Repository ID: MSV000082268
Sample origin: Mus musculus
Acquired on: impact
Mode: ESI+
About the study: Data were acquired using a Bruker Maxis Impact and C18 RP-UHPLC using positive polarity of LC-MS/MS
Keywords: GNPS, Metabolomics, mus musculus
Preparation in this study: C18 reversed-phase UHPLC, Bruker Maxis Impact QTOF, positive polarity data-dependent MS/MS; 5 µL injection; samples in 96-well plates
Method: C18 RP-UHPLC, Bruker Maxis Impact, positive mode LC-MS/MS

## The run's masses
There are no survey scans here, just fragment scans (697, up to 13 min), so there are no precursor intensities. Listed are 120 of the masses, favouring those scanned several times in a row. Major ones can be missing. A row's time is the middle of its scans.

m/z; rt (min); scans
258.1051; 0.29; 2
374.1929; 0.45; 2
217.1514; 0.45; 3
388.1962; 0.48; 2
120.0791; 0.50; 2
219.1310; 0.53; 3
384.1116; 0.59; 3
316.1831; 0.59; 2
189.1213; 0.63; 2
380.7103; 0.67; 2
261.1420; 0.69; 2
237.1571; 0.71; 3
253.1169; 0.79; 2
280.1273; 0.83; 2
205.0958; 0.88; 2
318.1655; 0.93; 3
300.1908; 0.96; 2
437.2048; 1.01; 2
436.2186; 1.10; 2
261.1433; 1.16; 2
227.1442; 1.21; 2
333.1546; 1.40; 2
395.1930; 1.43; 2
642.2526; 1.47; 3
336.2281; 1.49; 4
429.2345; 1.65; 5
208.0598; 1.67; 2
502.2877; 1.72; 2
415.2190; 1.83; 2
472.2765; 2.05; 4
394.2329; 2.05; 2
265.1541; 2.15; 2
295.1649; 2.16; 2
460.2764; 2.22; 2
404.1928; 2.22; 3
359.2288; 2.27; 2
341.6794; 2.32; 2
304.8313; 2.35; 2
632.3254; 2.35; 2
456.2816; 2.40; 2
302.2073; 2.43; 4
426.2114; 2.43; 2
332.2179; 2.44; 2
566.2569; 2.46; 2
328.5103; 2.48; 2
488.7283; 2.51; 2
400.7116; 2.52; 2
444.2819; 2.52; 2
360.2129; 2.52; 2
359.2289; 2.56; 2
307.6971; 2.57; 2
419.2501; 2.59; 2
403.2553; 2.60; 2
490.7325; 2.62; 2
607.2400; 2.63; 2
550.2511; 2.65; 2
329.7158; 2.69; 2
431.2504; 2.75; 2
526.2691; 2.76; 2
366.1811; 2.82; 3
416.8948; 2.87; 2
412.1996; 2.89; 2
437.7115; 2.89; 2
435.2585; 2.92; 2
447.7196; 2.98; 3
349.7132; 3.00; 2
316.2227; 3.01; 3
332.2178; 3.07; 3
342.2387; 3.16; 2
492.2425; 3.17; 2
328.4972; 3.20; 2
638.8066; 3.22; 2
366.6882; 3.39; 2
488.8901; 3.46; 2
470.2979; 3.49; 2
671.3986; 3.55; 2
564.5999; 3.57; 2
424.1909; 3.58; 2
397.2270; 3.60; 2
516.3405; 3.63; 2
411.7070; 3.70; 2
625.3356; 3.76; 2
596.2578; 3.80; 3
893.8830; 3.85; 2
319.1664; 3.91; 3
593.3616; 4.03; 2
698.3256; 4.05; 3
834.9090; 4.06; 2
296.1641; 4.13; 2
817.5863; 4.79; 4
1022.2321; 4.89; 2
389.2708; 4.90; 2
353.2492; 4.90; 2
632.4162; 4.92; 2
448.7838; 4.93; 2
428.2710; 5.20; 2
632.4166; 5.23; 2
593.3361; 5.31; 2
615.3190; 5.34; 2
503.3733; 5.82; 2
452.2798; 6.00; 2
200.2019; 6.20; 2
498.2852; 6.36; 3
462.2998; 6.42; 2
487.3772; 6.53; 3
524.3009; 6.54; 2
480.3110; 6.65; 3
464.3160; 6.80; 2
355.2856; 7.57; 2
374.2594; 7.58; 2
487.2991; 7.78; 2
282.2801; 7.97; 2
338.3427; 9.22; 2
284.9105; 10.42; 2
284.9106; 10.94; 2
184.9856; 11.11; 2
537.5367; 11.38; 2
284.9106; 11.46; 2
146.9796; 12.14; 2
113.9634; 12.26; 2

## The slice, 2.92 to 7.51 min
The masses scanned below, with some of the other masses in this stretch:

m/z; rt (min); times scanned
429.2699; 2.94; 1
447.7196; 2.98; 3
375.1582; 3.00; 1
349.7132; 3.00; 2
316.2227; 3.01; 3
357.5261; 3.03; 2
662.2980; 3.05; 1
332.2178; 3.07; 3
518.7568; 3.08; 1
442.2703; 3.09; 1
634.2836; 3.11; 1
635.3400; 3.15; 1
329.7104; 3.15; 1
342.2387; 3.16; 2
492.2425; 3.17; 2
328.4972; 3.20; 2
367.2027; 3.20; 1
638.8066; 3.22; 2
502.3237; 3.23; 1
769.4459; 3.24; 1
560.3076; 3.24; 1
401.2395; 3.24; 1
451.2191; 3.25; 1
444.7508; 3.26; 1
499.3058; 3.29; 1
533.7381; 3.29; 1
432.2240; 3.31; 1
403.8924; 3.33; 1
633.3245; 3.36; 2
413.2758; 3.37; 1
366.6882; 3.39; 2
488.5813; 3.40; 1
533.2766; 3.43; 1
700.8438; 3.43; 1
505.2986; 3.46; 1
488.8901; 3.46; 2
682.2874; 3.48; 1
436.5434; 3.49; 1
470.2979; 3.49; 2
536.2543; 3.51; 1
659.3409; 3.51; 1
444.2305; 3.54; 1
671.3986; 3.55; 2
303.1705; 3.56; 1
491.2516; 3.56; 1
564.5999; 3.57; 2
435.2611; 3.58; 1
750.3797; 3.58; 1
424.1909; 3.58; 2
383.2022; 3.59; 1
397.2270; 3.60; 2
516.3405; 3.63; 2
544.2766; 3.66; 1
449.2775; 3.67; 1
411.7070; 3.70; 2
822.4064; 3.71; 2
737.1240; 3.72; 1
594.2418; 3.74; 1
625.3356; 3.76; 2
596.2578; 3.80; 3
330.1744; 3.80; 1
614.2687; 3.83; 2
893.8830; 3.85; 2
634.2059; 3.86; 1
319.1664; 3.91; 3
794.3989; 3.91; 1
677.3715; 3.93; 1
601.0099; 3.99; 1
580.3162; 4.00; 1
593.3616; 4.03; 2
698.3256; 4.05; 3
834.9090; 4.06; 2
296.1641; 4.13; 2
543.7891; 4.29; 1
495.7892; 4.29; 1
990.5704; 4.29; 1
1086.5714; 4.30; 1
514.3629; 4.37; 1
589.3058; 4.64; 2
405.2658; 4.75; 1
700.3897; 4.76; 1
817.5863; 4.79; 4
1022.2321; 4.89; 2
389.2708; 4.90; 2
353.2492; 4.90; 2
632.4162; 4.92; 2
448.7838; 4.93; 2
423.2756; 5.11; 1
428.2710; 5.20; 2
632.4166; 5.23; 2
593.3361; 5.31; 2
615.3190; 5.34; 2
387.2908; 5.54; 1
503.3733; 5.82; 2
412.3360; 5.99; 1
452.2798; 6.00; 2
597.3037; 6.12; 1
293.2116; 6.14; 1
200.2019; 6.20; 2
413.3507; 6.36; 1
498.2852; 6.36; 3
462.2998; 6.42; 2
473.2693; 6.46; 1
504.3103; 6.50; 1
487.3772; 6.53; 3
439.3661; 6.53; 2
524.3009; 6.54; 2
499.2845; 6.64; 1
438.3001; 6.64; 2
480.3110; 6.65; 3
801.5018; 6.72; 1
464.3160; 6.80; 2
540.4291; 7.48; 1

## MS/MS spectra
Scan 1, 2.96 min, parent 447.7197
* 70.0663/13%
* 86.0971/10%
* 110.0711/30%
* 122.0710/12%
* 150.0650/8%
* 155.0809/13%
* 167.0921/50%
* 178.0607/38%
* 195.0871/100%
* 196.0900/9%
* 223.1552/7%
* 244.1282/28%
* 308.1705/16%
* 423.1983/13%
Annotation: By mass alone: 122.0710 C6H8N3+, 110.0711 C5H8N3+, 86.0971 C5H12N+. Often a marker: 110.0711 (histidine immonium); isomers are possible.

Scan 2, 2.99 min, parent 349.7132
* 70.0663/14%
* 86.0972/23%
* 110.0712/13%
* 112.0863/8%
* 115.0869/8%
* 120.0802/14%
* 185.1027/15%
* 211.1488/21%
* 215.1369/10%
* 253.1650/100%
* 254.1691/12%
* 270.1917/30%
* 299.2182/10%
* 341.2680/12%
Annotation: By mass alone: 115.0869 C5H11N2O+, 112.0863 C5H10N3+, 110.0712 C5H8N3+, 86.0972 C5H12N+. Often a marker: 86.0972 (leucine or isoleucine immonium); isomers are possible.

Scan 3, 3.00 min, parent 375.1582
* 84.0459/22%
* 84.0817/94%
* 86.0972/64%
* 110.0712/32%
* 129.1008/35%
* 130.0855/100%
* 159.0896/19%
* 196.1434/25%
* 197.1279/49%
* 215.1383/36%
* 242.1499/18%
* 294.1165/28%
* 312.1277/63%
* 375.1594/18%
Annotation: By mass alone: 110.0712 C5H8N3+, 86.0972 C5H12N+. Often a marker: 110.0712 (histidine immonium), 86.0972 (leucine or isoleucine immonium); isomers are possible.

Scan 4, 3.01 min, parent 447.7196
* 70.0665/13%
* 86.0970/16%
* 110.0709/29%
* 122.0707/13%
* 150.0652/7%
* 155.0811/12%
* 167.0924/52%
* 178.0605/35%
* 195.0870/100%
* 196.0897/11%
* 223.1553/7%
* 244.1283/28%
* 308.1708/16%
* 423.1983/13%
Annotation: By mass alone: 122.0707 C6H8N3+, 110.0709 C5H8N3+, 86.0970 C5H12N+. Often a marker: 110.0709 (histidine immonium); isomers are possible.

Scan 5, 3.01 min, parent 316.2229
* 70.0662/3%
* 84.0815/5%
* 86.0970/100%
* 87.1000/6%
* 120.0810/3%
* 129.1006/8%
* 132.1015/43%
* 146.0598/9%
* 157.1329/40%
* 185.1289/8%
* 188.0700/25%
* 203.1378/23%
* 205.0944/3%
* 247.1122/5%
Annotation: Best ion formula, uncertain: C15H30N3O4+. A better scan would help confirm this. Confidence 0.70.
Peak formulas, by exact mass:
- 185.1289 C9H17N2O2+ (loss of C6H13NO2)
- 157.1329 C8H17N2O+ (loss of C7H13NO3)
- 146.0598 C9H8NO+
- 132.1015 C6H14NO2+ (loss of C9H16N2O2)
- 86.0970 C5H12N+
- 84.0815 C5H10N+

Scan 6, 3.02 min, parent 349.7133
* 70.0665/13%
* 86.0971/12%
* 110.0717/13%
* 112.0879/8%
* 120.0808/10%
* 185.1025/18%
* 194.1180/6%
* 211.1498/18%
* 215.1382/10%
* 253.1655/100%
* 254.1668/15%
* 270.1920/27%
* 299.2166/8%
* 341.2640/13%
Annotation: By mass alone: 86.0971 C5H12N+.

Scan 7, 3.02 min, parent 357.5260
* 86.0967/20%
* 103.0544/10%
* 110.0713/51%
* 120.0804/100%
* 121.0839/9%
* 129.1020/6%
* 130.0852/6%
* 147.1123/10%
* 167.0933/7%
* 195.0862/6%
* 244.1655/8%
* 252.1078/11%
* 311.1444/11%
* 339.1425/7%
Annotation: By mass alone: 147.1123 C6H15N2O2+, 110.0713 C5H8N3+, 103.0544 C8H7+, 86.0967 C5H12N+. Often a marker: 110.0713 (histidine immonium), 86.0967 (leucine or isoleucine immonium); isomers are possible.

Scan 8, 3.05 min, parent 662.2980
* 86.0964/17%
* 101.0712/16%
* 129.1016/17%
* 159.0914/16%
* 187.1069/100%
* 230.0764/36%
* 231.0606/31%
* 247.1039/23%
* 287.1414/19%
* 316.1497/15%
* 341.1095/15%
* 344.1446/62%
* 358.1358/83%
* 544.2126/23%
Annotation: By mass alone: 159.0914 C10H11N2+, 101.0712 C4H9N2O+, 86.0964 C5H12N+. Often a marker: 159.0914 (tryptophan immonium); isomers are possible.

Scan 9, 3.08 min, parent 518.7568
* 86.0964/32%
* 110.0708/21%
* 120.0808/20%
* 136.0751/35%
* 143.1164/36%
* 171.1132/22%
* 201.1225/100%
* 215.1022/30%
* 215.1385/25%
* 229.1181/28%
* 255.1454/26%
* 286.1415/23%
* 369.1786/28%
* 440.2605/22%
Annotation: By mass alone: 171.1132 C8H15N2O2+, 110.0708 C5H8N3+, 86.0964 C5H12N+. Often a marker: 110.0708 (histidine immonium), 86.0964 (leucine or isoleucine immonium); isomers are possible.

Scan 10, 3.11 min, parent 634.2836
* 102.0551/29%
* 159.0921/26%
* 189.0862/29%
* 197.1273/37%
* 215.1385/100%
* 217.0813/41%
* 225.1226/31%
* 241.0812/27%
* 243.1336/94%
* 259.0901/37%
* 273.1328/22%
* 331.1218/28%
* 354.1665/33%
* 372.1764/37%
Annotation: By mass alone: 159.0921 C10H11N2+, 102.0551 C4H8NO2+. Often a marker: 159.0921 (tryptophan immonium); isomers are possible.

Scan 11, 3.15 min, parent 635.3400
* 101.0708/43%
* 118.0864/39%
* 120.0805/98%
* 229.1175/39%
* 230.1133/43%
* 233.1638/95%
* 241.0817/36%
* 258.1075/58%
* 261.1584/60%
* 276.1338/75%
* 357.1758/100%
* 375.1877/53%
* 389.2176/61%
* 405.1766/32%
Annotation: C30H47N6O9+; most likely C30H46N6O9 as [M+H]+. No structure assigned. Confidence 0.99. Likely class: Carboxylic acids and derivatives.
Structure candidates for C30H46N6O9 [M+H]+, most likely first:
- CCC(C)C(N)C(=O)NC(Cc1ccccc1)C(=O)NC(CCC(N)=O)C(=O)NC(CCC(=O)O)C(=O)NC(C(=O)O)C(C)C (in silico) (22%)
- not listed (78%)
Peak formulas, by exact mass:
- 405.1766 C19H25N4O6+
- 375.1877 C15H27N4O7+
- 357.1758 C15H25N4O6+
- 276.1338 C14H18N3O3+
- 241.0817 C10H13N2O5+
- 233.1638 C12H19N5+•
- 230.1133 C9H16N3O4+
- 118.0864 C5H12NO2+
- 101.0708 C4H9N2O+

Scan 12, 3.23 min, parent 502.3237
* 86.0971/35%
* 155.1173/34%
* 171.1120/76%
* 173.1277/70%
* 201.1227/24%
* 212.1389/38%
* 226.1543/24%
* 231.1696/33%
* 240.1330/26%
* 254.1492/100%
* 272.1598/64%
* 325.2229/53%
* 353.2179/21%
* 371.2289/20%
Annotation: C23H44N5O7+; most likely C23H43N5O7 as [M+H]+. No structure assigned. Confidence 0.97.
Peak formulas, by exact mass:
- 371.2289 C17H31N4O5+ (loss of C6H13NO2)
- 353.2179 C17H29N4O4+ (loss of C6H15NO3)
- 272.1598 C12H22N3O4+
- 254.1492 C12H20N3O3+
- 231.1696 C11H23N2O3+
- 226.1543 C11H20N3O2+
- 212.1389 C10H18N3O2+
- 201.1227 C9H17N2O3+
- 173.1277 C8H17N2O2+
- 155.1173 C8H15N2O+
- 86.0971 C5H12N+

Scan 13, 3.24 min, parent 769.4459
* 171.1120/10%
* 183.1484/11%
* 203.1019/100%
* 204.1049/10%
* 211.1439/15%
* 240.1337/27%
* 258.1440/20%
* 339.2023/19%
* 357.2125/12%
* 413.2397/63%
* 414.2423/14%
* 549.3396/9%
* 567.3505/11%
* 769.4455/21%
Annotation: Best ion formula, uncertain: C35H61N8O11+. Confidence 0.69.
Peak formulas, by exact mass:
- 769.4455 C35H61N8O11+ precursor
- 240.1337 C11H18N3O3+
- 211.1439 C11H19N2O2+
- 203.1019 C8H15N2O4+

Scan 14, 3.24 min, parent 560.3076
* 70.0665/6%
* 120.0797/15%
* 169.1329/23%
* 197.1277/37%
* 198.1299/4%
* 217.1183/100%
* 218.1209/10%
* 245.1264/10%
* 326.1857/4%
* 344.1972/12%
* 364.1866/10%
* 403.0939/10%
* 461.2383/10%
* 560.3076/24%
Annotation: C28H42N5O7+; most likely C28H41N5O7 as [M+H]+. No structure assigned. Confidence 0.98.
Structure candidates for C28H41N5O7 [M+H]+, most likely first:
- CC(C)C(N)C(=O)N1CCCC1C(=O)NC(Cc1ccccc1)C(=O)N1CCCC1C(=O)NC(C(=O)O)C(C)O (in silico) (23%)
- not listed (77%)
Peak formulas, by exact mass:
- 560.3076 C28H42N5O7+ precursor
- 461.2383 C23H33N4O6+ (loss of C5H9NO)
- 364.1866 C18H26N3O5+ (loss of C10H16N2O2)
- 344.1972 C19H26N3O3+
- 326.1857 C19H24N3O2+
- 217.1183 C9H17N2O4+
- 197.1277 C10H17N2O2+
- 169.1329 C9H17N2O+

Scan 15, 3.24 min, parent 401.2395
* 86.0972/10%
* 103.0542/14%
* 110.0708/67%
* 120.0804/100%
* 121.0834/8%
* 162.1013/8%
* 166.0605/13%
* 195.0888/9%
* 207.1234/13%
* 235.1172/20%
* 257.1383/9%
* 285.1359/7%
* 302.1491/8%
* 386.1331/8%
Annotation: By mass alone: 166.0605 C7H8N3O2+, 110.0708 C5H8N3+, 103.0542 C8H7+, 86.0972 C5H12N+. Often a marker: 110.0708 (histidine immonium); isomers are possible.

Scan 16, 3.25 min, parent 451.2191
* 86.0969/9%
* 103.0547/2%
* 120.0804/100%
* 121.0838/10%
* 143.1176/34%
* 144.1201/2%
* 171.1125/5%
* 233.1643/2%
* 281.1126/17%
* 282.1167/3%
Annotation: C21H31N4O7+; most likely C21H30N4O7 as [M+H]+. No structure assigned. Confidence 0.98. Likely class: Polypeptides.
Peak formulas, by exact mass:
- 281.1126 C13H17N2O5+ (loss of C8H14N2O2)
- 171.1125 C8H15N2O2+
- 143.1176 C7H15N2O+
- 86.0969 C5H12N+

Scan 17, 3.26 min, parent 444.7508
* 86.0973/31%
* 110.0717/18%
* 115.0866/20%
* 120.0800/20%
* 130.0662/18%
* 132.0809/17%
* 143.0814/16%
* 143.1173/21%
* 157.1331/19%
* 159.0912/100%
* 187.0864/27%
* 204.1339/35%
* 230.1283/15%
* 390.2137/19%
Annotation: By mass alone: 159.0912 C10H11N2+, 143.0814 C6H11N2O2+, 132.0809 C9H10N+, 115.0866 C5H11N2O+. Often a marker: 159.0912 (tryptophan immonium); isomers are possible.

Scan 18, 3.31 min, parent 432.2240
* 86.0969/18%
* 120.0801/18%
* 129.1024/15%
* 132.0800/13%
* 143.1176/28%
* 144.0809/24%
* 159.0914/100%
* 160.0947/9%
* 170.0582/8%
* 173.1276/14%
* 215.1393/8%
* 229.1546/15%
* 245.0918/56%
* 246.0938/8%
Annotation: C21H30N5O5+; most likely C21H29N5O5 as [M+H]+. No structure assigned. Confidence 0.96. Likely class: Polypeptides.
Peak formulas, by exact mass:
- 245.0918 C13H13N2O3+ (loss of C8H17N3O2)
- 229.1546 C11H21N2O3+
- 215.1393 C10H19N2O3+
- 159.0914 C10H11N2+
- 144.0809 C10H10N+
- 143.1176 C7H15N2O+
- 132.0800 C9H10N+
- 129.1024 C6H13N2O+
- 86.0969 C5H12N+

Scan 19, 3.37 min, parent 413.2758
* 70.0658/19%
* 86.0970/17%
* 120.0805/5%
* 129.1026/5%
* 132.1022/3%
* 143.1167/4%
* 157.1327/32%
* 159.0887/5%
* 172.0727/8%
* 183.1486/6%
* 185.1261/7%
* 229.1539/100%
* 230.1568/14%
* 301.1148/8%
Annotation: C20H37N4O5+; most likely C20H36N4O5 as [M+H]+. No structure assigned. Confidence 0.95. Likely class: Polypeptides.
Peak formulas, by exact mass:
- 229.1539 C11H21N2O3+ (loss of C9H16N2O2)
- 183.1486 C10H19N2O+
- 157.1327 C8H17N2O+
- 129.1026 C6H13N2O+
- 86.0970 C5H12N+
- 70.0658 C4H8N+

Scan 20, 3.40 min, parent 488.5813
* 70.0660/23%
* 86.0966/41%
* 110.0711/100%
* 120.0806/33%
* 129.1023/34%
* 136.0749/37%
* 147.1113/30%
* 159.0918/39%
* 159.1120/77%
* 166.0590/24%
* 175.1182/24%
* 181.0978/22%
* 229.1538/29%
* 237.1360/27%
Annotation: By mass alone: 159.0918 C10H11N2+, 129.1023 C6H13N2O+, 110.0711 C5H8N3+, 86.0966 C5H12N+. Often a marker: 159.0918 (tryptophan immonium), 110.0711 (histidine immonium), 86.0966 (leucine or isoleucine immonium); isomers are possible.

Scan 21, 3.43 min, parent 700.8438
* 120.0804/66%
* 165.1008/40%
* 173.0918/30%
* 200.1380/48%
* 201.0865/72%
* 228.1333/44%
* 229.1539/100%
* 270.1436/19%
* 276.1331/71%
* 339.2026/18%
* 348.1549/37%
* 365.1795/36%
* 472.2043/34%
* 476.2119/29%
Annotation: By mass alone: 173.0918 C7H13N2O3+.

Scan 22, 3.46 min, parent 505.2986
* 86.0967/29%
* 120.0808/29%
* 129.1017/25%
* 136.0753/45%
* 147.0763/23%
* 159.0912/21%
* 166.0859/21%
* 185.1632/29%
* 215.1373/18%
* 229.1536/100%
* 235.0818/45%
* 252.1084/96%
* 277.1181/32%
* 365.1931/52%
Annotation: Candidate ion formulas, none certain: C21H41N6O8+ 0.12. By mass alone: 159.0912 C10H11N2+, 147.0763 C5H11N2O3+, 86.0967 C5H12N+. Often a marker: 159.0912 (tryptophan immonium), 86.0967 (leucine or isoleucine immonium); isomers are possible.

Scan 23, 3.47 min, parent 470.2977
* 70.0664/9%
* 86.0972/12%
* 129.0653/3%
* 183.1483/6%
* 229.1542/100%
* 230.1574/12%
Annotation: The ion is C22H40N5O6+. Confidence 0.96. Likely class: Polypeptides.
Peak formulas, by exact mass:
- 229.1542 C11H21N2O3+
- 86.0972 C5H12N+

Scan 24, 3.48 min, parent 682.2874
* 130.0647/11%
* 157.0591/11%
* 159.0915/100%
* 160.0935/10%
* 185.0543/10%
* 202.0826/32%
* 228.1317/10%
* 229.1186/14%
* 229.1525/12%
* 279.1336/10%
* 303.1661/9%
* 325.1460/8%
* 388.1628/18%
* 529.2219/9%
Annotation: By mass alone: 159.0915 C10H11N2+, 130.0647 C9H8N+. Often a marker: 159.0915 (tryptophan immonium); isomers are possible.

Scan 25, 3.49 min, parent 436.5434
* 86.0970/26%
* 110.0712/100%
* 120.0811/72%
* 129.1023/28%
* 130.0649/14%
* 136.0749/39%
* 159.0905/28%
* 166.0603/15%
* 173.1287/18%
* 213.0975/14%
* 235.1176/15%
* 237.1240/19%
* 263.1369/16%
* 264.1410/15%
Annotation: By mass alone: 173.1287 C8H17N2O2+, 130.0649 C9H8N+, 129.1023 C6H13N2O+, 110.0712 C5H8N3+, 86.0970 C5H12N+. Often a marker: 110.0712 (histidine immonium), 86.0970 (leucine or isoleucine immonium); isomers are possible.

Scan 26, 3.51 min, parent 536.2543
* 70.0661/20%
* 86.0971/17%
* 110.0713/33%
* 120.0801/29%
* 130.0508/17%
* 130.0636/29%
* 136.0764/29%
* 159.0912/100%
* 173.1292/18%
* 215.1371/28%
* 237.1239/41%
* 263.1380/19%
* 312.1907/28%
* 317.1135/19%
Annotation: By mass alone: 159.0912 C10H11N2+, 136.0764 C8H10NO+, 110.0713 C5H8N3+, 86.0971 C5H12N+. Often a marker: 159.0912 (tryptophan immonium), 136.0764 (tyrosine immonium), 110.0713 (histidine immonium); isomers are possible.

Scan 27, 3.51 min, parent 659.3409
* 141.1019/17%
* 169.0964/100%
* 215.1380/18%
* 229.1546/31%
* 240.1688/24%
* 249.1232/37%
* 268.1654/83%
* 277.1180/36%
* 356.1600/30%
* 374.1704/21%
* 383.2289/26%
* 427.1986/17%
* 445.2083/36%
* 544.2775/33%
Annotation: C32H47N6O9+; most likely C32H46N6O9 as [M+H]+. No structure assigned. Confidence 0.91.
Structure candidates for C32H46N6O9 [M+H]+, most likely first:
- CC(NC(=O)C1CCCN1C(=O)C(Cc1ccccc1)NC(=O)C(N)CCC(=O)O)C(=O)NC(C(=O)N1CCCC1C(=O)O)C(C)C (in silico) (22%)
- not listed (78%)
Peak formulas, by exact mass:
- 544.2775 C27H38N5O7+ (loss of C5H9NO2)
- 445.2083 C22H29N4O6+
- 427.1986 C22H27N4O5+
- 374.1704 C19H24N3O5+
- 356.1600 C19H22N3O4+
- 277.1180 C14H17N2O4+
- 268.1654 C13H22N3O3+
- 249.1232 C13H17N2O3+
- 240.1688 C10H20N6O+•
- 229.1546 C11H21N2O3+
- 169.0964 C8H13N2O2+
- 141.1019 C7H13N2O+

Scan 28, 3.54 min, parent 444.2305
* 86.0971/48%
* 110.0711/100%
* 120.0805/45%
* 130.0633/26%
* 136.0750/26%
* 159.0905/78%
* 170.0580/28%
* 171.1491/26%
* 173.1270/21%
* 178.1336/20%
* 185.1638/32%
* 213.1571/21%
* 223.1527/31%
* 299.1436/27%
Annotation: By mass alone: 110.0711 C5H8N3+, 86.0971 C5H12N+. Often a marker: 110.0711 (histidine immonium), 86.0971 (leucine or isoleucine immonium); isomers are possible.

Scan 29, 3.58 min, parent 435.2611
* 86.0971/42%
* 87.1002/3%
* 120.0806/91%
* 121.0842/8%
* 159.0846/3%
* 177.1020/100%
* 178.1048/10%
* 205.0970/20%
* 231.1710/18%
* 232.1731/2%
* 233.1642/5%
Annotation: C22H35N4O5+; most likely C22H34N4O5 as [M+H]+. No structure assigned. Confidence 0.96. Likely class: Polypeptides.
Peak formulas, by exact mass:
- 233.1642 C14H21N2O+
- 231.1710 C11H23N2O3+
- 205.0970 C11H13N2O2+
- 177.1020 C10H13N2O+
- 86.0971 C5H12N+

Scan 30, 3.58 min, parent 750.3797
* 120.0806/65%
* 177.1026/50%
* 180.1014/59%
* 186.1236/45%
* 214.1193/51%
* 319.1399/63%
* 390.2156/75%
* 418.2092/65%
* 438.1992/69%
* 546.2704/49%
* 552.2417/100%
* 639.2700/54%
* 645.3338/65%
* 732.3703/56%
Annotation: Ion C40H51F3N7O2S+; neutral C40H50F3N7O2S, RDBE 18; structure open.
Peak formulas, by exact mass:
- 732.3703 C40H49F3N7OS+ (loss of H2O)
- 639.2700 C33H38F3N6O2S+ (loss of C7H13N)
- 214.1193 C7H18F2N3S+
- 186.1236 C8H16N3O2+

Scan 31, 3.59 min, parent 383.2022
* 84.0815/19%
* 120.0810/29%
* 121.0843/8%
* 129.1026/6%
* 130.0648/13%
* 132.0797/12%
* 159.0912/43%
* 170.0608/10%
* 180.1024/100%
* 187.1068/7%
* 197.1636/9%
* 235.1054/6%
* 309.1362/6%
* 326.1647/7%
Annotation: By mass alone: 159.0912 C10H11N2+, 130.0648 C9H8N+, 129.1026 C6H13N2O+, 84.0815 C5H10N+. Often a marker: 159.0912 (tryptophan immonium), 84.0815 (lysine or pipecolate immonium); isomers are possible.

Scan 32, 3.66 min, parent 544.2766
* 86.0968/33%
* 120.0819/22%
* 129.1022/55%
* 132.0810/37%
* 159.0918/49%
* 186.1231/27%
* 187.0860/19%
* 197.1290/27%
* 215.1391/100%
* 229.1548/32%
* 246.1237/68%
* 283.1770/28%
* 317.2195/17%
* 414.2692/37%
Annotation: By mass alone: 159.0918 C10H11N2+, 132.0810 C9H10N+, 129.1022 C6H13N2O+, 86.0968 C5H12N+. Often a marker: 159.0918 (tryptophan immonium), 86.0968 (leucine or isoleucine immonium); isomers are possible.

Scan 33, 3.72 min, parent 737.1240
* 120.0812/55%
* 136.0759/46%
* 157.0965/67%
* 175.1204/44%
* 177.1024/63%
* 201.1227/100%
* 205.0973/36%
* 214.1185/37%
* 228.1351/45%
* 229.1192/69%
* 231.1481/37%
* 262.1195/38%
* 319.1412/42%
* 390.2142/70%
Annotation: By mass alone: 136.0759 C8H10NO+. Often a marker: 136.0759 (tyrosine immonium); isomers are possible.

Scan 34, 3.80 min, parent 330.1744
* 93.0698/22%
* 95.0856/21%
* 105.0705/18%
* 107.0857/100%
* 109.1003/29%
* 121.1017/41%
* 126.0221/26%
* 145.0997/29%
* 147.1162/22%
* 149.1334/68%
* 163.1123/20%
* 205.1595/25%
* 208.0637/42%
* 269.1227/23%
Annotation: By mass alone: 163.1123 C11H15O+, 121.1017 C9H13+, 107.0857 C8H11+, 105.0705 C8H9+, 95.0856 C7H11+, 93.0698 C7H9+.

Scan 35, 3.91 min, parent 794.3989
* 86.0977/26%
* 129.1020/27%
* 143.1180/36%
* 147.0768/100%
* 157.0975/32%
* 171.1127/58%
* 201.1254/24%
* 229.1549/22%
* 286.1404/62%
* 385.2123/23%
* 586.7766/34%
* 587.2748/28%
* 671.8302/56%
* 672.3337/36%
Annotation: By mass alone: 157.0975 C7H13N2O2+, 147.0768 C5H11N2O3+, 143.1180 C7H15N2O+.

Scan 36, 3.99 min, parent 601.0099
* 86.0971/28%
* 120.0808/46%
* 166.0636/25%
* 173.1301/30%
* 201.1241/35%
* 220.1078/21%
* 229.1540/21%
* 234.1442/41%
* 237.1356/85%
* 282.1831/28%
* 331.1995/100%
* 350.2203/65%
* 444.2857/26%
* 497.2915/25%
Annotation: By mass alone: 86.0971 C5H12N+. Often a marker: 86.0971 (leucine or isoleucine immonium); isomers are possible.

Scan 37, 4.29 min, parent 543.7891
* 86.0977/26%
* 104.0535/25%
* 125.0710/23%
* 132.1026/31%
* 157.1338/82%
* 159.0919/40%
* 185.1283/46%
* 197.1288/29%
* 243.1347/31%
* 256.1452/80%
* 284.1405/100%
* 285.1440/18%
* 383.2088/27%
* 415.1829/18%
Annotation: By mass alone: 159.0919 C10H11N2+, 157.1338 C8H17N2O+, 132.1026 C6H14NO2+, 125.0710 C6H9N2O+. Often a marker: 159.0919 (tryptophan immonium); isomers are possible.

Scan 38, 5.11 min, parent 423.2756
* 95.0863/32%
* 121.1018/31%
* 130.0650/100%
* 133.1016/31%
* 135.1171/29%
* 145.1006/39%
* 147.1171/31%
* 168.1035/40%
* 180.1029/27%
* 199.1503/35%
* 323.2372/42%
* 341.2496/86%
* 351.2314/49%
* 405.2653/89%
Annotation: C24H39O6+; most likely C24H38O6 as [M+H]+. No structure assigned. A better scan would help confirm this. Confidence 0.89.
Peak formulas, by exact mass:
- 405.2653 C24H37O5+ (loss of H2O)
- 351.2314 C24H31O2+
- 323.2372 C23H31O+
- 147.1171 C11H15+
- 145.1006 C11H13+
- 135.1171 C10H15+
- 133.1016 C10H13+
- 121.1018 C9H13+
- 95.0863 C7H11+

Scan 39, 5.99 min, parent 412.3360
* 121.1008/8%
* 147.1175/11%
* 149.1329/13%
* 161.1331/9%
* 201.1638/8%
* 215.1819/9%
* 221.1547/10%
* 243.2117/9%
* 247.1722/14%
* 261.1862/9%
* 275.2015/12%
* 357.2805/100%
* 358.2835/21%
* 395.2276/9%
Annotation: By mass alone: 161.1331 C12H17+, 149.1329 C11H17+, 147.1175 C11H15+, 121.1008 C9H13+.

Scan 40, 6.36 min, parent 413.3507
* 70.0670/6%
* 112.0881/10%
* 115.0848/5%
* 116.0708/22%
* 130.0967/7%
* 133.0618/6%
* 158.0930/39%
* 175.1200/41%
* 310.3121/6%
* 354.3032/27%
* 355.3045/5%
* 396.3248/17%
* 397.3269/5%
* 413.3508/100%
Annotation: C22H45N4O3+; most likely C22H44N4O3 as [M+H]+. No structure assigned. Confidence 0.92. Likely class: Carboxylic acids and derivatives. A better scan would help confirm this.
Structure candidates for C22H44N4O3 [M+H]+, most likely first:
- C16:0 N-Acyl Arginine, CCCCCCCCCCCCCCCC(=O)NC(CCCN=C(N)N)C(=O)O (15%)
- not listed (85%)
Peak formulas, by exact mass:
- 413.3508 C22H45N4O3+ precursor
- 310.3121 C20H40NO+ (loss of C2H5N3O2)
- 175.1200 C6H15N4O2+
- 158.0930 C6H12N3O2+
- 133.0618 C4H9N2O3+
- 130.0967 C5H12N3O+
- 116.0708 C5H10NO2+

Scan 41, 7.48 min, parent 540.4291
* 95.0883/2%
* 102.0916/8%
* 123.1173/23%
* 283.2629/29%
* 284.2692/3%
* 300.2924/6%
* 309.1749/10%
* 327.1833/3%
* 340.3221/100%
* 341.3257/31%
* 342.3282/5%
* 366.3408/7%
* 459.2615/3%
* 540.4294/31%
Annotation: C31H58NO6+; most likely C31H57NO6 as [M+H]+. No structure assigned. Confidence 0.81. Likely class: Fatty Acyls.
Structure candidates for C31H57NO6 [M+H]+, most likely first:
- CCCCCCCCCCCCCCCC(=O)OCCN1C(C)(C)CC(OC(=O)CCC(=O)O)CC1(C)C (in silico) (23%)
- not listed (77%)
Peak formulas, by exact mass:
- 540.4294 C31H58NO6+ precursor
- 340.3221 C21H42NO2+
- 283.2629 C18H35O2+
- 123.1173 C9H15+
- 102.0916 C5H12NO+

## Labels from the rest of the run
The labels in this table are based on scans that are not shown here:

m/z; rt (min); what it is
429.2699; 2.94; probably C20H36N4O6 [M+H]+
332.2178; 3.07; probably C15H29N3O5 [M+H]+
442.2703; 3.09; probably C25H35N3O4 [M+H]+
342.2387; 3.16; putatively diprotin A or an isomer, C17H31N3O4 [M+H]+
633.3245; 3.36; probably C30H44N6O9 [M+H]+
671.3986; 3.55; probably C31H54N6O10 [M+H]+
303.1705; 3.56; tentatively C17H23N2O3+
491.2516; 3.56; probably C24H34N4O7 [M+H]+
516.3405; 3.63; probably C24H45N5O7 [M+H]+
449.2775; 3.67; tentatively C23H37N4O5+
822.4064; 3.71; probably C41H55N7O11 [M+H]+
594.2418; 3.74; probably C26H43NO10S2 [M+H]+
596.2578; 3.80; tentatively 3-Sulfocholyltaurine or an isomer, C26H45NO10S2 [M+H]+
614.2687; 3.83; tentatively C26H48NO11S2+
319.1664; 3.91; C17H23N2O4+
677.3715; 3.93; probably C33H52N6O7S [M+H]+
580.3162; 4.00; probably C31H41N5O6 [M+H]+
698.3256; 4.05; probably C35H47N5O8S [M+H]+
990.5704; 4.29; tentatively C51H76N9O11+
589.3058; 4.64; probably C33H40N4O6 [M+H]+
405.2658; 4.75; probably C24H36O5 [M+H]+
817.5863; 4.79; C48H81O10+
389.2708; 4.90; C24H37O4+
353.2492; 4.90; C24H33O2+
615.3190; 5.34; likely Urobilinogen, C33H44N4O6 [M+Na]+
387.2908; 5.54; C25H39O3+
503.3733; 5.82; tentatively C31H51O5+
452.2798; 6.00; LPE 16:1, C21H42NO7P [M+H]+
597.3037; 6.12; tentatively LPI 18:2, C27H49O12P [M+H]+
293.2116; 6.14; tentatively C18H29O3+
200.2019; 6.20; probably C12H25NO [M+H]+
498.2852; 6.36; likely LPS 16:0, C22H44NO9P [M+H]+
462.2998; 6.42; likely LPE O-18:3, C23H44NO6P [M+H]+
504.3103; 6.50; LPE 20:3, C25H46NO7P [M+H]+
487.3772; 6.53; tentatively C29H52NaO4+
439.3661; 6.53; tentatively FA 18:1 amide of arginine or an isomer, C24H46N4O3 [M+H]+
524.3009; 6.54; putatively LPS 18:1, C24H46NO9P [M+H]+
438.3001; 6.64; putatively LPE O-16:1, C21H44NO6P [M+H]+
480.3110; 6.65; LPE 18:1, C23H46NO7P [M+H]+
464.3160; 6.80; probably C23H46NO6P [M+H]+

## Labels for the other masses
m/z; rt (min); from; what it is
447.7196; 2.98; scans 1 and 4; not assigned
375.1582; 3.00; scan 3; not assigned
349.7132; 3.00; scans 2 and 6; not assigned
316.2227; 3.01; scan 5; tentatively C15H30N3O4+
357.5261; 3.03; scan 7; not assigned
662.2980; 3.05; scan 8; not assigned
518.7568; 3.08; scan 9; not assigned
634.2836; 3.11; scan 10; not assigned
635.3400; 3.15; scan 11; probably C30H46N6O9 [M+H]+
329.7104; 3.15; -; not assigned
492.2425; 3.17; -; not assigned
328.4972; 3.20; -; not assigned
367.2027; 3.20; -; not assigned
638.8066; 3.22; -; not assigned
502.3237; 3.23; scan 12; probably C23H43N5O7 [M+H]+
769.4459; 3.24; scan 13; tentatively C35H61N8O11+
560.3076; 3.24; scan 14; probably C28H41N5O7 [M+H]+
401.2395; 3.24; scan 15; not assigned
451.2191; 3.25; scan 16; probably C21H30N4O7 [M+H]+
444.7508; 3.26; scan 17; not assigned
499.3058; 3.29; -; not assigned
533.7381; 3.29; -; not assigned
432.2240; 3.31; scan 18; probably C21H29N5O5 [M+H]+
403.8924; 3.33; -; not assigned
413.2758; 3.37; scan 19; probably C20H36N4O5 [M+H]+
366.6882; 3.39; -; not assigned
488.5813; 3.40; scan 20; not assigned
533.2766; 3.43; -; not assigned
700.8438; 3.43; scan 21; not assigned
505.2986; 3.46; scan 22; not assigned
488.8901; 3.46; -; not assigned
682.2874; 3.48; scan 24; not assigned
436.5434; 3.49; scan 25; not assigned
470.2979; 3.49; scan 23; C22H40N5O6+
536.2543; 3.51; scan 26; not assigned
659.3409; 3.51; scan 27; probably C32H46N6O9 [M+H]+
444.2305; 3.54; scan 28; not assigned
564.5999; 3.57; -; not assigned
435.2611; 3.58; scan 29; probably C22H34N4O5 [M+H]+
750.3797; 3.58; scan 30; C40H51F3N7O2S+
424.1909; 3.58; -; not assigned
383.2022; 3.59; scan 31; not assigned
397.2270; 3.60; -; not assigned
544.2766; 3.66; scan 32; not assigned
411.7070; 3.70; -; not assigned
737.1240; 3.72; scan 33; not assigned
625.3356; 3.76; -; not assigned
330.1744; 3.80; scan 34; not assigned
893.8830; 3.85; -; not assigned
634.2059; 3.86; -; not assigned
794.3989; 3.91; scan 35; not assigned
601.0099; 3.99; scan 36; not assigned
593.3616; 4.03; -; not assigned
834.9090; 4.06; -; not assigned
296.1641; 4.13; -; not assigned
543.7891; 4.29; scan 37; not assigned
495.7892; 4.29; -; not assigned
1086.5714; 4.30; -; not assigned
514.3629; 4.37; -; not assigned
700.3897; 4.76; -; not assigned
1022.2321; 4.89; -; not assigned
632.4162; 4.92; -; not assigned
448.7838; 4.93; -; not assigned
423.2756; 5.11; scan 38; probably C24H38O6 [M+H]+
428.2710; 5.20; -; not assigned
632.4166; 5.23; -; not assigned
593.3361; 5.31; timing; probably [M+H]+ of the molecule that gives 615.3190 (likely Urobilinogen)
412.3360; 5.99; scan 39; not assigned
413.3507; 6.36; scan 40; probably C22H44N4O3 [M+H]+
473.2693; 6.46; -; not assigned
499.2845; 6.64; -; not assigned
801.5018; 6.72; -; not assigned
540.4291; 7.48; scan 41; probably C31H57NO6 [M+H]+

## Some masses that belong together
- At 5.34 min, 2 masses probably come from one molecule, likely Urobilinogen (C33H44N4O6): 615.3190 [M+Na]+ and 593.3361 [M+H]+.